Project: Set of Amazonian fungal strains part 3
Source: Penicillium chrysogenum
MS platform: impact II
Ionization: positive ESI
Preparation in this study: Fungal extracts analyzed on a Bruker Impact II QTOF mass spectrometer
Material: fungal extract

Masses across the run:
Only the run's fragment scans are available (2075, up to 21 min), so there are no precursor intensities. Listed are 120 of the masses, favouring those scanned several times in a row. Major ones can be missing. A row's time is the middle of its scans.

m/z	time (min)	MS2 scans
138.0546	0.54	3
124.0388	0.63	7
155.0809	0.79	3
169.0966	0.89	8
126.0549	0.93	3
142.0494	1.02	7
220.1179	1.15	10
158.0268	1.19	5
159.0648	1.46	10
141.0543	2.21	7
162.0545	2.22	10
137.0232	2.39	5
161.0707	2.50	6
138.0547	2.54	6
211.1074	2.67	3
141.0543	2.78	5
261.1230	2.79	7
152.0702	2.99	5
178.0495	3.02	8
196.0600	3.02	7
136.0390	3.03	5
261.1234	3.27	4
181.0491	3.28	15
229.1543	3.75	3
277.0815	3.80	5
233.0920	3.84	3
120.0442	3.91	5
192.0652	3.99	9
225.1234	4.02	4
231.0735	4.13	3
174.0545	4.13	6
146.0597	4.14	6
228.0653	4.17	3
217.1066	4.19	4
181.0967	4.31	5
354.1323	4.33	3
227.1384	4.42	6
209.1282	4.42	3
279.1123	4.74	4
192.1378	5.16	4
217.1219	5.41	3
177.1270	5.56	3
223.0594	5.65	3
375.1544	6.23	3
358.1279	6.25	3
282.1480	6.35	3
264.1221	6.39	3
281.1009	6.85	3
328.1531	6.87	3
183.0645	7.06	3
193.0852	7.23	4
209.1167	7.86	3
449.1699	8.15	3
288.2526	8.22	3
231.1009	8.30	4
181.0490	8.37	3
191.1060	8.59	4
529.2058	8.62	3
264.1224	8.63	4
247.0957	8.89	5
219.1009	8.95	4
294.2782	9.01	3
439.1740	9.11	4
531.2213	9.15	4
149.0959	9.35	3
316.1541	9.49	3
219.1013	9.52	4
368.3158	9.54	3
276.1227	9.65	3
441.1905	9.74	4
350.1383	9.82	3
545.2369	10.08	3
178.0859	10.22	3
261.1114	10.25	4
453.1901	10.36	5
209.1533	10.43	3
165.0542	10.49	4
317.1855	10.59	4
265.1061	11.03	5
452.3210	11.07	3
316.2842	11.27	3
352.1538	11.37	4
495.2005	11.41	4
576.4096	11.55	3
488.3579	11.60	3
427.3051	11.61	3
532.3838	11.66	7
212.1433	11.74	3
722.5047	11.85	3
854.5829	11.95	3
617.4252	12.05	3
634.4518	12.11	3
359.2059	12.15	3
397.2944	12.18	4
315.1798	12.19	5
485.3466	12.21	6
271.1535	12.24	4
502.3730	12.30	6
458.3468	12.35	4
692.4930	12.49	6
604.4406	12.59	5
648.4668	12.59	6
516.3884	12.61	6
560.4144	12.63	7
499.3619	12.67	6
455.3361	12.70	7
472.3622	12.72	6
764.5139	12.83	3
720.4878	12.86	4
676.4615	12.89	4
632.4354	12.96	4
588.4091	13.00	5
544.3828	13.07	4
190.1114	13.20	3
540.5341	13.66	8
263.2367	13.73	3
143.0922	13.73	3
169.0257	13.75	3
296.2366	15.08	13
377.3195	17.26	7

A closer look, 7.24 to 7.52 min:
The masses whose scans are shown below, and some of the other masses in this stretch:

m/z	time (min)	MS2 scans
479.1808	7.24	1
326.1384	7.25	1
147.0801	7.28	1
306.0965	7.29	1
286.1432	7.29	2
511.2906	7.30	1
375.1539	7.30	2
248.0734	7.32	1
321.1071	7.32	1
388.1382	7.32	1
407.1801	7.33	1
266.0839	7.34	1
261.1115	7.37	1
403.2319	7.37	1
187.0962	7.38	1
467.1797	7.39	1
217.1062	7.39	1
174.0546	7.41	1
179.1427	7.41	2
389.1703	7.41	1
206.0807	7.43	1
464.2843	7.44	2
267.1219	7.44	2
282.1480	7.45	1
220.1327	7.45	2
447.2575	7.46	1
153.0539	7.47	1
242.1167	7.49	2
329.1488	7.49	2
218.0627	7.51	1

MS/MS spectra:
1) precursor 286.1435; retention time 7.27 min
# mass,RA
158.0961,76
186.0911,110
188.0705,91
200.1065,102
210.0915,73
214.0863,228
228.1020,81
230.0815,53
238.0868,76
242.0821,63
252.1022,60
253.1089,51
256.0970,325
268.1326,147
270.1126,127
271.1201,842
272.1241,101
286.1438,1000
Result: Likely formula C17H19NO3 ([M+H]+, ion C17H20NO3+). (p = 0.95).
Annotated peaks:
- 158.0961 C11H12N+
- 186.0911 C12H12NO+
- 188.0705 C11H10NO2+
- 200.1065 C13H14NO+
- 210.0915 C14H12NO+
- 214.0863 C13H12NO2+
- 228.1020 C14H14NO2+
- 230.0815 C13H12NO3+
- 238.0868 C15H12NO2+
- 242.0821 C14H12NO3+
- 252.1022 C16H14NO2+
- 256.0970 C15H14NO3+
- 268.1326 C17H18NO2+
- 270.1126 C16H16NO3+
- 271.1201 C16H17NO3+•
- 286.1438 C17H20NO3+ (precursor)

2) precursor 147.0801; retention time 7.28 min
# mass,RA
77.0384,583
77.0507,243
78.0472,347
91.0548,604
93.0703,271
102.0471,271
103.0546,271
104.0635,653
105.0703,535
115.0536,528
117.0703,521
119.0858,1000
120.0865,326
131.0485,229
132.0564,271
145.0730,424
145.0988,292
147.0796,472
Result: Composition C10H11O+; not identified further. Possibly formed in the source. (p = 1.00).
Annotated peaks:
- 77.0384 C6H5+
- 78.0472 C6H6+•
- 91.0548 C7H7+
- 93.0703 C7H9+
- 102.0471 C8H6+•
- 103.0546 C8H7+
- 105.0703 C8H9+
- 115.0536 C9H7+
- 117.0703 C9H9+
- 119.0858 C9H11+
- 131.0485 C9H7O+
- 132.0564 C9H8O+•
- 147.0796 C10H11O+ (precursor)

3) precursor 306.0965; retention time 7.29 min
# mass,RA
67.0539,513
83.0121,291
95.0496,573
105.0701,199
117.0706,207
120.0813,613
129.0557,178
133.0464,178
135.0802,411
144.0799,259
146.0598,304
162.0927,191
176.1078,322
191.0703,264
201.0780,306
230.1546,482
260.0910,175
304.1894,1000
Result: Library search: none. No confident formula. Small ions: 120.0813 C8H10N+, 117.0706 C9H9+, 105.0701 C8H9+, 95.0496 C6H7O+, 83.0121 C4H3O2+, 67.0539 C5H7+. Often a marker: 120.0813 (phenylalanine immonium); isomers are possible.

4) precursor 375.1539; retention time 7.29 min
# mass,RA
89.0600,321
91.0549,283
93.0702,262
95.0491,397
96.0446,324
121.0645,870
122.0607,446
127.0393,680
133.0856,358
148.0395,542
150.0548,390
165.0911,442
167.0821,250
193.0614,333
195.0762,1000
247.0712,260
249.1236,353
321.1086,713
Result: Likely formula C19H22N2O6 ([M+H]+, ion C19H23N2O6+). (p = 0.88).
Annotated peaks:
- 89.0600 C4H9O2+
- 91.0549 C7H7+
- 93.0702 C7H9+
- 95.0491 C6H7O+
- 96.0446 C5H6NO+
- 121.0645 C8H9O+
- 122.0607 C7H8NO+
- 127.0393 C6H7O3+
- 133.0856 C6H13O3+
- 148.0395 C8H6NO2+
- 150.0548 C8H8NO2+
- 165.0911 C10H13O2+
- 167.0821 C8H11N2O2+
- 193.0614 C9H9N2O3+
- 195.0762 C9H11N2O3+
- 247.0712 C12H11N2O4+
- 249.1236 C13H17N2O3+
- 321.1086 C15H17N2O6+

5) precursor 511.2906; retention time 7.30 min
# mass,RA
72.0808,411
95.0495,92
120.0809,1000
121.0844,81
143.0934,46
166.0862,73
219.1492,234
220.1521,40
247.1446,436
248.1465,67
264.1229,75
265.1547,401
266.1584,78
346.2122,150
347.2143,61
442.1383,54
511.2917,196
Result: Likely formula C28H38N4O5 ([M+H]+, ion C28H39N4O5+). (p = 0.96). Class: Polypeptides.
Possible structures for C28H38N4O5 [M+H]+ (probability):
- CC(C)C(N)C(=O)NC(Cc1ccccc1)C(=O)NC(Cc1ccccc1)C(=O)NC(C(=O)O)C(C)C (in silico), p=20%
- Bilaid A, CC(C)C(NC(=O)C(N)Cc1ccccc1)C(=O)NC(C(=O)NC(Cc1ccccc1)C(=O)O)C(C)C, p=5%
- not listed, p=75%
Annotated peaks:
- 72.0808 C4H10N+
- 95.0495 C6H7O+
- 120.0809 C8H10N+
- 143.0934 C5H11N4O+
- 166.0862 C9H12NO2+
- 219.1492 C13H19N2O+
- 247.1446 C14H19N2O2+
- 264.1229 C14H18NO4+
- 265.1547 C14H21N2O3+
- 346.2122 C19H28N3O3+
- 511.2917 C28H39N4O5+ (precursor)

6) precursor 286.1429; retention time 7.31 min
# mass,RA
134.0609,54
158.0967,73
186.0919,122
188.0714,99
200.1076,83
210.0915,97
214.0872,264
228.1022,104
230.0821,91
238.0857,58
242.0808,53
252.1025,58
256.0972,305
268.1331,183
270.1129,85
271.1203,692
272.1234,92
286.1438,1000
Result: Likely formula C17H19NO3 ([M+H]+, ion C17H20NO3+). (p = 0.95).
Annotated peaks:
- 134.0609 C8H8NO+
- 158.0967 C11H12N+
- 186.0919 C12H12NO+
- 188.0714 C11H10NO2+
- 200.1076 C13H14NO+
- 210.0915 C14H12NO+
- 214.0872 C13H12NO2+
- 228.1022 C14H14NO2+
- 230.0821 C13H12NO3+
- 238.0857 C15H12NO2+
- 242.0808 C14H12NO3+
- 252.1025 C16H14NO2+
- 256.0972 C15H14NO3+
- 268.1331 C17H18NO2+
- 270.1129 C16H16NO3+
- 271.1203 C16H17NO3+•
- 286.1438 C17H20NO3+ (precursor)

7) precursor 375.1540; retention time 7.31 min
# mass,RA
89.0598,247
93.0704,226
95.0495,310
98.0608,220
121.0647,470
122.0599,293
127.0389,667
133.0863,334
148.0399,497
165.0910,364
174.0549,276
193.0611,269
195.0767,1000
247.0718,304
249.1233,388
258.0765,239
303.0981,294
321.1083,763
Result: Likely formula C19H22N2O6 ([M+H]+, ion C19H23N2O6+). (p = 0.88).
Annotated peaks:
- 89.0598 C4H9O2+
- 93.0704 C7H9+
- 95.0495 C6H7O+
- 98.0608 C5H8NO+
- 121.0647 C8H9O+
- 122.0599 C7H8NO+
- 127.0389 C6H7O3+
- 133.0863 C6H13O3+
- 148.0399 C8H6NO2+
- 165.0910 C10H13O2+
- 174.0549 C10H8NO2+
- 193.0611 C9H9N2O3+
- 195.0767 C9H11N2O3+
- 247.0718 C12H11N2O4+
- 249.1233 C13H17N2O3+
- 258.0765 C14H12NO4+
- 303.0981 C15H15N2O5+
- 321.1083 C15H17N2O6+

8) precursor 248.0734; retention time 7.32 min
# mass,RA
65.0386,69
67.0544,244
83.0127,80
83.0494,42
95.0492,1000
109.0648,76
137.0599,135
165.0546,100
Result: Composition C13H14NO2S+; not identified further. Another ion of the same compound would help confirm this. (p = 0.95).
Annotated peaks:
- 65.0386 C5H5+
- 67.0544 C5H7+
- 83.0127 C4H3O2+
- 83.0494 C5H7O+
- 95.0492 C6H7O+
- 109.0648 C7H9O+
- 137.0599 C8H9O2+

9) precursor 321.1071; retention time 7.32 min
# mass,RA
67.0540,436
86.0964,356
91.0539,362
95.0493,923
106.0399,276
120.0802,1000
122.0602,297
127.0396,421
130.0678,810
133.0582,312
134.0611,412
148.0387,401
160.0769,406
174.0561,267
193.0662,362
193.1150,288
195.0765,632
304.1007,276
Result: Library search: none. No confident formula. Small ions: 127.0396 C6H7O3+, 120.0802 C8H10N+, 91.0539 C7H7+, 86.0964 C5H12N+, 67.0540 C5H7+. Often a marker: 120.0802 (phenylalanine immonium), 91.0539 (benzyl or tropylium), 86.0964 (leucine or isoleucine immonium); isomers are possible.

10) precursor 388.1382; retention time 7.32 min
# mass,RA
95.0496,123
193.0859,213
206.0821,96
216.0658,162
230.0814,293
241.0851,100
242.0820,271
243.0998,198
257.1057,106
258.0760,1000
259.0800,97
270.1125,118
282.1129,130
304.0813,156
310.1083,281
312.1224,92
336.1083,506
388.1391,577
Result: Best ion formula, uncertain: C20H22NO7+. (p = 0.71).
Annotated peaks:
- 95.0496 C6H7O+
- 193.0859 C11H13O3+
- 206.0821 C11H12NO3+
- 216.0658 C12H10NO3+
- 230.0814 C13H12NO3+
- 241.0851 C15H13O3+
- 242.0820 C14H12NO3+
- 257.1057 C15H15NO3+•
- 258.0760 C14H12NO4+
- 270.1125 C16H16NO3+
- 282.1129 C17H16NO3+
- 304.0813 C15H14NO6+
- 310.1083 C18H16NO4+
- 312.1224 C18H18NO4+
- 336.1083 C16H18NO7+
- 388.1391 C20H22NO7+ (precursor)

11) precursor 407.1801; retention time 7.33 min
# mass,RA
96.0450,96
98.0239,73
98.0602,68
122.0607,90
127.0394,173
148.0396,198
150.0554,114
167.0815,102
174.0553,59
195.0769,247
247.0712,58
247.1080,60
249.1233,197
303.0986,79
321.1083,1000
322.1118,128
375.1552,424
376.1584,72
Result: Best ion formula, uncertain: C20H27N2O7+. (p = 0.52).
Annotated peaks:
- 96.0450 C5H6NO+
- 98.0239 C4H4NO2+
- 98.0602 C5H8NO+
- 122.0607 C7H8NO+
- 127.0394 C6H7O3+
- 148.0396 C8H6NO2+
- 150.0554 C8H8NO2+
- 167.0815 C8H11N2O2+
- 174.0553 C10H8NO2+
- 195.0769 C9H11N2O3+
- 247.0712 C12H11N2O4+
- 247.1080 C13H15N2O3+
- 249.1233 C13H17N2O3+
- 303.0986 C15H15N2O5+
- 321.1083 C15H17N2O6+
- 375.1552 C19H23N2O6+

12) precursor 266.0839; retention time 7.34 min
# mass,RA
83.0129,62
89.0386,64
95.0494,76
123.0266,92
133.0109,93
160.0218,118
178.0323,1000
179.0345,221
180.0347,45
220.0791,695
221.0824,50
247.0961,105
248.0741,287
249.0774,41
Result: Likely formula C13H15NO3S ([M+H]+, ion C13H16NO3S+). (p = 0.99).
Annotated peaks:
- 83.0129 C4H3O2+
- 89.0386 C7H5+
- 95.0494 C6H7O+
- 123.0266 C7H7S+
- 133.0109 C8H5S+
- 160.0218 C9H6NS+
- 178.0323 C9H8NOS+
- 220.0791 C12H14NOS+
- 248.0741 C13H14NO2S+

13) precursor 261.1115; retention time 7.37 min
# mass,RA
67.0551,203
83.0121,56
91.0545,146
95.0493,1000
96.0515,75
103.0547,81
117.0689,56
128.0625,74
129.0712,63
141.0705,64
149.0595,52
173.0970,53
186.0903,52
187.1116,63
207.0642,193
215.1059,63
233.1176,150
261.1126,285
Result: Composition C15H17O4+; not identified further. (p = 0.99).
Annotated peaks:
- 67.0551 C5H7+
- 83.0121 C4H3O2+
- 91.0545 C7H7+
- 95.0493 C6H7O+
- 103.0547 C8H7+
- 141.0705 C11H9+
- 149.0595 C9H9O2+
- 173.0970 C12H13O+
- 187.1116 C13H15O+
- 207.0642 C11H11O4+
- 215.1059 C14H15O2+
- 233.1176 C14H17O3+
- 261.1126 C15H17O4+ (precursor)

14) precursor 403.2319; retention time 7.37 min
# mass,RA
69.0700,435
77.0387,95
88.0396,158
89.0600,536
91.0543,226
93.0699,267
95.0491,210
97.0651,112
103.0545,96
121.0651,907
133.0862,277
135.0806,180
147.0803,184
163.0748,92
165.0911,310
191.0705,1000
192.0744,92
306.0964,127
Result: Best ion formula, uncertain: C20H35O8+. (p = 0.60).
Possible structures for C20H34O8 [M+H]+ (probability):
- OCCOCCOCCOCCOCCOCCOCCOc1ccccc1, p=20%
- not listed, p=80%
Annotated peaks:
- 69.0700 C5H9+
- 77.0387 C6H5+
- 89.0600 C4H9O2+
- 91.0543 C7H7+
- 93.0699 C7H9+
- 95.0491 C6H7O+
- 97.0651 C6H9O+
- 103.0545 C8H7+
- 121.0651 C8H9O+
- 133.0862 C6H13O3+
- 135.0806 C9H11O+
- 147.0803 C10H11O+
- 163.0748 C10H11O2+
- 165.0911 C10H13O2+
- 191.0705 C11H11O3+

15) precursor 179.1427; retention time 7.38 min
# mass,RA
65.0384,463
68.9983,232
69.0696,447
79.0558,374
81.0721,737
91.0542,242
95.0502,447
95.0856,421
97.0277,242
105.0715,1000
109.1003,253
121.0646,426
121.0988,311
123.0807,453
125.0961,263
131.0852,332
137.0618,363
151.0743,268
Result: Composition C12H19O+; not identified further. Much of the strong signal is not assigned to this ion.

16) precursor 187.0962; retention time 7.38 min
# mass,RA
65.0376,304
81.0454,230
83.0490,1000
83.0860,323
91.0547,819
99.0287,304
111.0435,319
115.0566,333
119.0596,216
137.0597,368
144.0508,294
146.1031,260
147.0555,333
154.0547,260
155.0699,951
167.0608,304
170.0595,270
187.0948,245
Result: Best ion formula, uncertain: C9H15O4+. Much of the strong signal is not assigned to this ion.

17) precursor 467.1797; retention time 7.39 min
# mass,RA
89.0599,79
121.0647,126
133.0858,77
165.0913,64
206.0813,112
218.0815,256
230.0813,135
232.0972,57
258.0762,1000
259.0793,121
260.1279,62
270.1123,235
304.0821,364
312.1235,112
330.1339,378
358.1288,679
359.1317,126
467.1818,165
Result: Likely formula C25H26N2O7 ([M+H]+, ion C25H27N2O7+). (p = 0.84).
Annotated peaks:
- 121.0647 C8H9O+
- 165.0913 C10H13O2+
- 206.0813 C11H12NO3+
- 218.0815 C12H12NO3+
- 230.0813 C13H12NO3+
- 232.0972 C13H14NO3+
- 258.0762 C14H12NO4+
- 260.1279 C15H18NO3+
- 270.1123 C16H16NO3+
- 304.0821 C15H14NO6+
- 312.1235 C18H18NO4+
- 330.1339 C18H20NO5+
- 358.1288 C19H20NO6+
- 467.1818 C25H27N2O7+ (precursor)

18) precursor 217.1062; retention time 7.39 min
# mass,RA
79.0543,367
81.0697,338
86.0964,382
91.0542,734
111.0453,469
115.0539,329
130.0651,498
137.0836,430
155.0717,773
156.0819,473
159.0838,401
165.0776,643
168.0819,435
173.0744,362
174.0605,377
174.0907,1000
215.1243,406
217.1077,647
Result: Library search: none. No confident formula. Small ions: 115.0539 C9H7+, 91.0542 C7H7+, 86.0964 C5H12N+, 81.0697 C6H9+, 79.0543 C6H7+. Often a marker: 91.0542 (benzyl or tropylium), 86.0964 (leucine or isoleucine immonium); isomers are possible.

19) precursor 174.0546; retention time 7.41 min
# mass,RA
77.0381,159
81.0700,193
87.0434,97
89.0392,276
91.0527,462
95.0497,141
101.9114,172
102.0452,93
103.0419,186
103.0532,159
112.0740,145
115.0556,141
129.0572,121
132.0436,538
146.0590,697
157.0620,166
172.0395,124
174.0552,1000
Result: Composition C10H8NO2+; not identified further. Possibly formed in the source.

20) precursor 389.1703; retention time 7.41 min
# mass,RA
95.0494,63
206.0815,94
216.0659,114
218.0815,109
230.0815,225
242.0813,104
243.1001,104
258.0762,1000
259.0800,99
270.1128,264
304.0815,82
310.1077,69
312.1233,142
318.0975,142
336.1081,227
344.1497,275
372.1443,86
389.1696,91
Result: Best ion formula, uncertain: C20H25N2O6+. (p = 0.60).
Annotated peaks:
- 95.0494 C6H7O+
- 206.0815 C11H12NO3+
- 216.0659 C12H10NO3+
- 218.0815 C12H12NO3+
- 230.0815 C13H12NO3+
- 242.0813 C14H12NO3+
- 258.0762 C14H12NO4+
- 270.1128 C16H16NO3+
- 304.0815 C15H14NO6+
- 310.1077 C18H16NO4+
- 312.1233 C18H18NO4+
- 318.0975 C16H16NO6+
- 344.1497 C19H22NO5+
- 372.1443 C20H22NO6+
- 389.1696 C20H25N2O6+ (precursor)

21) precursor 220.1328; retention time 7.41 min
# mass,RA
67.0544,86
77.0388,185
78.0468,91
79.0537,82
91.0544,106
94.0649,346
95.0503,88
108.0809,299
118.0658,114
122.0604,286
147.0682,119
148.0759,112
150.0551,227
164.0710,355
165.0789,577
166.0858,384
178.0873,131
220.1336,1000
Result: Likely formula C13H17NO2 ([M+H]+, ion C13H18NO2+). (p = 0.82).
Annotated peaks:
- 67.0544 C5H7+
- 77.0388 C6H5+
- 78.0468 C6H6+•
- 79.0537 C6H7+
- 91.0544 C7H7+
- 94.0649 C6H8N+
- 108.0809 C7H10N+
- 118.0658 C8H8N+
- 122.0604 C7H8NO+
- 147.0682 C9H9NO+•
- 148.0759 C9H10NO+
- 150.0551 C8H8NO2+
- 164.0710 C9H10NO2+
- 165.0789 C9H11NO2+•
- 166.0858 C9H12NO2+
- 178.0873 C10H12NO2+
- 220.1336 C13H18NO2+ (precursor)

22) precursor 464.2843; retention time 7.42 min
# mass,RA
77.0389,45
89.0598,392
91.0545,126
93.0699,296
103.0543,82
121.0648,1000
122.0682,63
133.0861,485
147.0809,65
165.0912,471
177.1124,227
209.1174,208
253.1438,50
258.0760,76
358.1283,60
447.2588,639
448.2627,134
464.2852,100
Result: [M+NH4]+ of C22H38O9; best candidate, uncertain: OCCOCCOCCOCCOCCOCCOCCOCCOc1ccccc1. (p = 0.66). Class: Phenol ethers.
Possible structures for C22H38O9 [M+NH4]+ (probability):
- OCCOCCOCCOCCOCCOCCOCCOCCOc1ccccc1, p=66%
- not listed, p=34%
Annotated peaks:
- 77.0389 C6H5+
- 89.0598 C4H9O2+
- 91.0545 C7H7+
- 93.0699 C7H9+
- 103.0543 C8H7+
- 121.0648 C8H9O+
- 133.0861 C6H13O3+
- 147.0809 C10H11O+
- 165.0912 C10H13O2+
- 177.1124 C8H17O4+
- 209.1174 C12H17O3+
- 253.1438 C14H21O4+
- 447.2588 C22H39O9+
- 464.2852 C22H42NO9+ (precursor)

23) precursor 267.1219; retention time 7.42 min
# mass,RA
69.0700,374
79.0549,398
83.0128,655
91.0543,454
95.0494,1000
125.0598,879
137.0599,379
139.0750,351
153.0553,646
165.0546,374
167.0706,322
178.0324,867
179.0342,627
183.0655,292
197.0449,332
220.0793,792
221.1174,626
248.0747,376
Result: Likely formula C14H18O5 ([M+H]+, ion C14H19O5+). (p = 0.85).
Annotated peaks:
- 69.0700 C5H9+
- 79.0549 C6H7+
- 83.0128 C4H3O2+
- 91.0543 C7H7+
- 95.0494 C6H7O+
- 125.0598 C7H9O2+
- 137.0599 C8H9O2+
- 139.0750 C8H11O2+
- 153.0553 C8H9O3+
- 165.0546 C9H9O3+
- 167.0706 C9H11O3+
- 179.0342 C9H7O4+
- 183.0655 C9H11O4+
- 197.0449 C9H9O5+
- 221.1174 C13H17O3+

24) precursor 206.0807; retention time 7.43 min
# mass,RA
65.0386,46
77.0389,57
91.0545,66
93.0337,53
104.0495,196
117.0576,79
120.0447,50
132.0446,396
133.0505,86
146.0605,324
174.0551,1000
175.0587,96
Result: [M+H]+ of C11H11NO3; best candidate, uncertain: methyl 3-(1,3-benzoxazol-2-yl)propanoate, COC(=O)CCc1nc2ccccc2o1. (p = 0.63).
Possible structures for C11H11NO3 [M+H]+ (probability):
- methyl 3-(1,3-benzoxazol-2-yl)propanoate, COC(=O)CCc1nc2ccccc2o1, p=63%
- 2-(1H-indol-3-yl)-2-methoxyacetic acid, COC(C(=O)O)c1c[nH]c2ccccc12, p=4%
- COC(=O)CC1Cc2cccnc2C1=O, p=4%
- not listed, p=29%
Annotated peaks:
- 65.0386 C5H5+
- 77.0389 C6H5+
- 91.0545 C7H7+
- 93.0337 C6H5O+
- 104.0495 C7H6N+
- 120.0447 C7H6NO+
- 132.0446 C8H6NO+
- 146.0605 C9H8NO+
- 174.0551 C10H8NO2+

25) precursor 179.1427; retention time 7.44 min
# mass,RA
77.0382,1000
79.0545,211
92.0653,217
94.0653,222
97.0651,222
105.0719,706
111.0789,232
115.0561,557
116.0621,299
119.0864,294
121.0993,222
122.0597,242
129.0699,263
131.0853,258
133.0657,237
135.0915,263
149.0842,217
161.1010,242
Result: Likely formula C12H18O ([M+H]+, ion C12H19O+). Much of the strong signal is not assigned to this ion.

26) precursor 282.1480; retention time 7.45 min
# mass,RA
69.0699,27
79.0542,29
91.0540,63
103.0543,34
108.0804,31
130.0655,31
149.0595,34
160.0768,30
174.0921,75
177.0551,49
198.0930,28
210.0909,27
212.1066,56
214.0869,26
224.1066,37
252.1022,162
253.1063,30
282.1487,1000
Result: Best ion formula, uncertain: C18H20NO2+. (p = 0.84).
Annotated peaks:
- 69.0699 C5H9+
- 79.0542 C6H7+
- 91.0540 C7H7+
- 103.0543 C8H7+
- 108.0804 C7H10N+
- 130.0655 C9H8N+
- 149.0595 C9H9O2+
- 160.0768 C10H10NO+
- 174.0921 C11H12NO+
- 210.0909 C14H12NO+
- 212.1066 C14H14NO+
- 214.0869 C13H12NO2+
- 224.1066 C15H14NO+
- 252.1022 C16H14NO2+
- 282.1487 C18H20NO2+ (precursor)

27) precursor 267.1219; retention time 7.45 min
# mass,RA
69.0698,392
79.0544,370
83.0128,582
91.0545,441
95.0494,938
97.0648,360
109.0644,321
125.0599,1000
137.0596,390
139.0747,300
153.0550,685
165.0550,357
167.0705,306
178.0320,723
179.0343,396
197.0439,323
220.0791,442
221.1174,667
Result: Likely formula C14H18O5 ([M+H]+, ion C14H19O5+). (p = 0.85).
Annotated peaks:
- 69.0698 C5H9+
- 79.0544 C6H7+
- 83.0128 C4H3O2+
- 91.0545 C7H7+
- 95.0494 C6H7O+
- 97.0648 C6H9O+
- 109.0644 C7H9O+
- 125.0599 C7H9O2+
- 137.0596 C8H9O2+
- 139.0747 C8H11O2+
- 153.0550 C8H9O3+
- 165.0550 C9H9O3+
- 167.0705 C9H11O3+
- 179.0343 C9H7O4+
- 197.0439 C9H9O5+
- 221.1174 C13H17O3+

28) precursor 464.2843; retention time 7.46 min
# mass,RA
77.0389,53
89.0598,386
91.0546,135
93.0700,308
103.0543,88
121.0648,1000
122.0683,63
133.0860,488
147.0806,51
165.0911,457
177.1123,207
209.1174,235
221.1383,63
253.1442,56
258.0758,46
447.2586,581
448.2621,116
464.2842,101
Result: [M+NH4]+ of C22H38O9; best candidate, uncertain: OCCOCCOCCOCCOCCOCCOCCOCCOc1ccccc1. (p = 0.66). Class: Phenol ethers.
Possible structures for C22H38O9 [M+NH4]+ (probability):
- OCCOCCOCCOCCOCCOCCOCCOCCOc1ccccc1, p=66%
- not listed, p=34%
Annotated peaks:
- 77.0389 C6H5+
- 89.0598 C4H9O2+
- 91.0546 C7H7+
- 93.0700 C7H9+
- 103.0543 C8H7+
- 121.0648 C8H9O+
- 133.0860 C6H13O3+
- 147.0806 C10H11O+
- 165.0911 C10H13O2+
- 177.1123 C8H17O4+
- 209.1174 C12H17O3+
- 221.1383 C10H21O5+
- 253.1442 C14H21O4+
- 447.2586 C22H39O9+
- 464.2842 C22H42NO9+ (precursor)

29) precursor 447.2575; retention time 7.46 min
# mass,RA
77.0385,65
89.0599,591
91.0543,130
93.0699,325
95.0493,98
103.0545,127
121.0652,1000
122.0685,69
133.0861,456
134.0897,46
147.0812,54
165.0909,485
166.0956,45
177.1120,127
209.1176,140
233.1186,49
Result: Appears at about the same time as scan 22, and together they fit one molecule, C22H38O9, as [M+NH4]+ there and [M+H]+ here. [M+H]+ of C22H38O9; best candidate, uncertain: OCCOCCOCCOCCOCCOCCOCCOCCOc1ccccc1. (p = 0.61). Class: Phenol ethers.
Possible structures for C22H38O9 [M+H]+ (probability):
- OCCOCCOCCOCCOCCOCCOCCOCCOc1ccccc1, p=61%
- not listed, p=39%
Annotated peaks:
- 77.0385 C6H5+
- 89.0599 C4H9O2+
- 91.0543 C7H7+
- 93.0699 C7H9+
- 95.0493 C6H7O+
- 103.0545 C8H7+
- 121.0652 C8H9O+
- 133.0861 C6H13O3+
- 147.0812 C10H11O+
- 165.0909 C10H13O2+
- 177.1120 C8H17O4+
- 209.1176 C12H17O3+
- 233.1186 C14H17O3+

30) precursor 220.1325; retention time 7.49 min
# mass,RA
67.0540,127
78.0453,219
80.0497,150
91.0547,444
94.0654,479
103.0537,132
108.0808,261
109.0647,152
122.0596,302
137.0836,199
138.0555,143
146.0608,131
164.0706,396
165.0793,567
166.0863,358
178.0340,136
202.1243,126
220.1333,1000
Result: Likely formula C13H17NO2 ([M+H]+, ion C13H18NO2+). (p = 0.81).
Annotated peaks:
- 67.0540 C5H7+
- 80.0497 C5H6N+
- 91.0547 C7H7+
- 94.0654 C6H8N+
- 103.0537 C8H7+
- 108.0808 C7H10N+
- 109.0647 C7H9O+
- 122.0596 C7H8NO+
- 137.0836 C8H11NO+•
- 138.0555 C7H8NO2+
- 146.0608 C9H8NO+
- 164.0706 C9H10NO2+
- 165.0793 C9H11NO2+•
- 166.0863 C9H12NO2+
- 220.1333 C13H18NO2+ (precursor)

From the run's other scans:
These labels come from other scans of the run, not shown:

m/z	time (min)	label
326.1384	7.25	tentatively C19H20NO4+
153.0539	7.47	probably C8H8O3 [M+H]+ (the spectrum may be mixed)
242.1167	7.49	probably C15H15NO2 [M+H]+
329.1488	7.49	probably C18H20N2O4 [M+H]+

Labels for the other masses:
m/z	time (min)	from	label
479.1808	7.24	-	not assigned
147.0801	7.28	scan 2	C10H11O+
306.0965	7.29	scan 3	not assigned
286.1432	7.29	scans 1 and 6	probably C17H19NO3 [M+H]+
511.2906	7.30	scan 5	probably C28H38N4O5 [M+H]+
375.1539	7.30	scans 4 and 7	probably C19H22N2O6 [M+H]+
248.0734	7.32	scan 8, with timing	probably [M+H-H2O]+ of the molecule that gives 266.0839 (C13H15NO3S)
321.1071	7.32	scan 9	not assigned
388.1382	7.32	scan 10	tentatively C20H22NO7+
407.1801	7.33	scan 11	tentatively C20H27N2O7+
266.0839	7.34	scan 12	probably C13H15NO3S [M+H]+
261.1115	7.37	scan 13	C15H17O4+
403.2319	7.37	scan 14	tentatively C20H35O8+, in a PEG-type series, so probably a contaminant
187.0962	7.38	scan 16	tentatively C9H15O4+ (the spectrum may be mixed)
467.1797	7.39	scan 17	probably C25H26N2O7 [M+H]+
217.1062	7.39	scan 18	not assigned
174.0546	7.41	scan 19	probably C10H8NO2+
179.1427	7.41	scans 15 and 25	probably C12H18O [M+H]+ (the spectrum may be mixed)
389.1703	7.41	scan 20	tentatively C20H25N2O6+
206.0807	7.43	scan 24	tentatively methyl 3-(1,3-benzoxazol-2-yl)propanoate, C11H11NO3 [M+H]+
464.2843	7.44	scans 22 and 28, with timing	probably [M+NH4]+ of the molecule that gives 447.2575 (tentatively OCCOCCOCCOCCOCCOCCOCCOCCOc1ccccc1), usually a lab contaminant
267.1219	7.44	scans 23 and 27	probably C14H18O5 [M+H]+
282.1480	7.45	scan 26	tentatively C18H20NO2+
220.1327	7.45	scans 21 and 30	probably C13H17NO2 [M+H]+
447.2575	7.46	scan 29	tentatively OCCOCCOCCOCCOCCOCCOCCOCCOc1ccccc1, C22H38O9 [M+H]+, usually a lab contaminant
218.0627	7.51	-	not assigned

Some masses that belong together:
- At 7.34 min, 2 masses probably come from one molecule, C13H15NO3S: 266.0839 [M+H]+ and 248.0734 [M+H-H2O]+.
- At 7.46 min, 2 masses probably come from one molecule, tentatively OCCOCCOCCOCCOCCOCCOCCOCCOc1ccccc1 (C22H38O9), usually a lab contaminant: 447.2575 [M+H]+ and 464.2843 [M+NH4]+.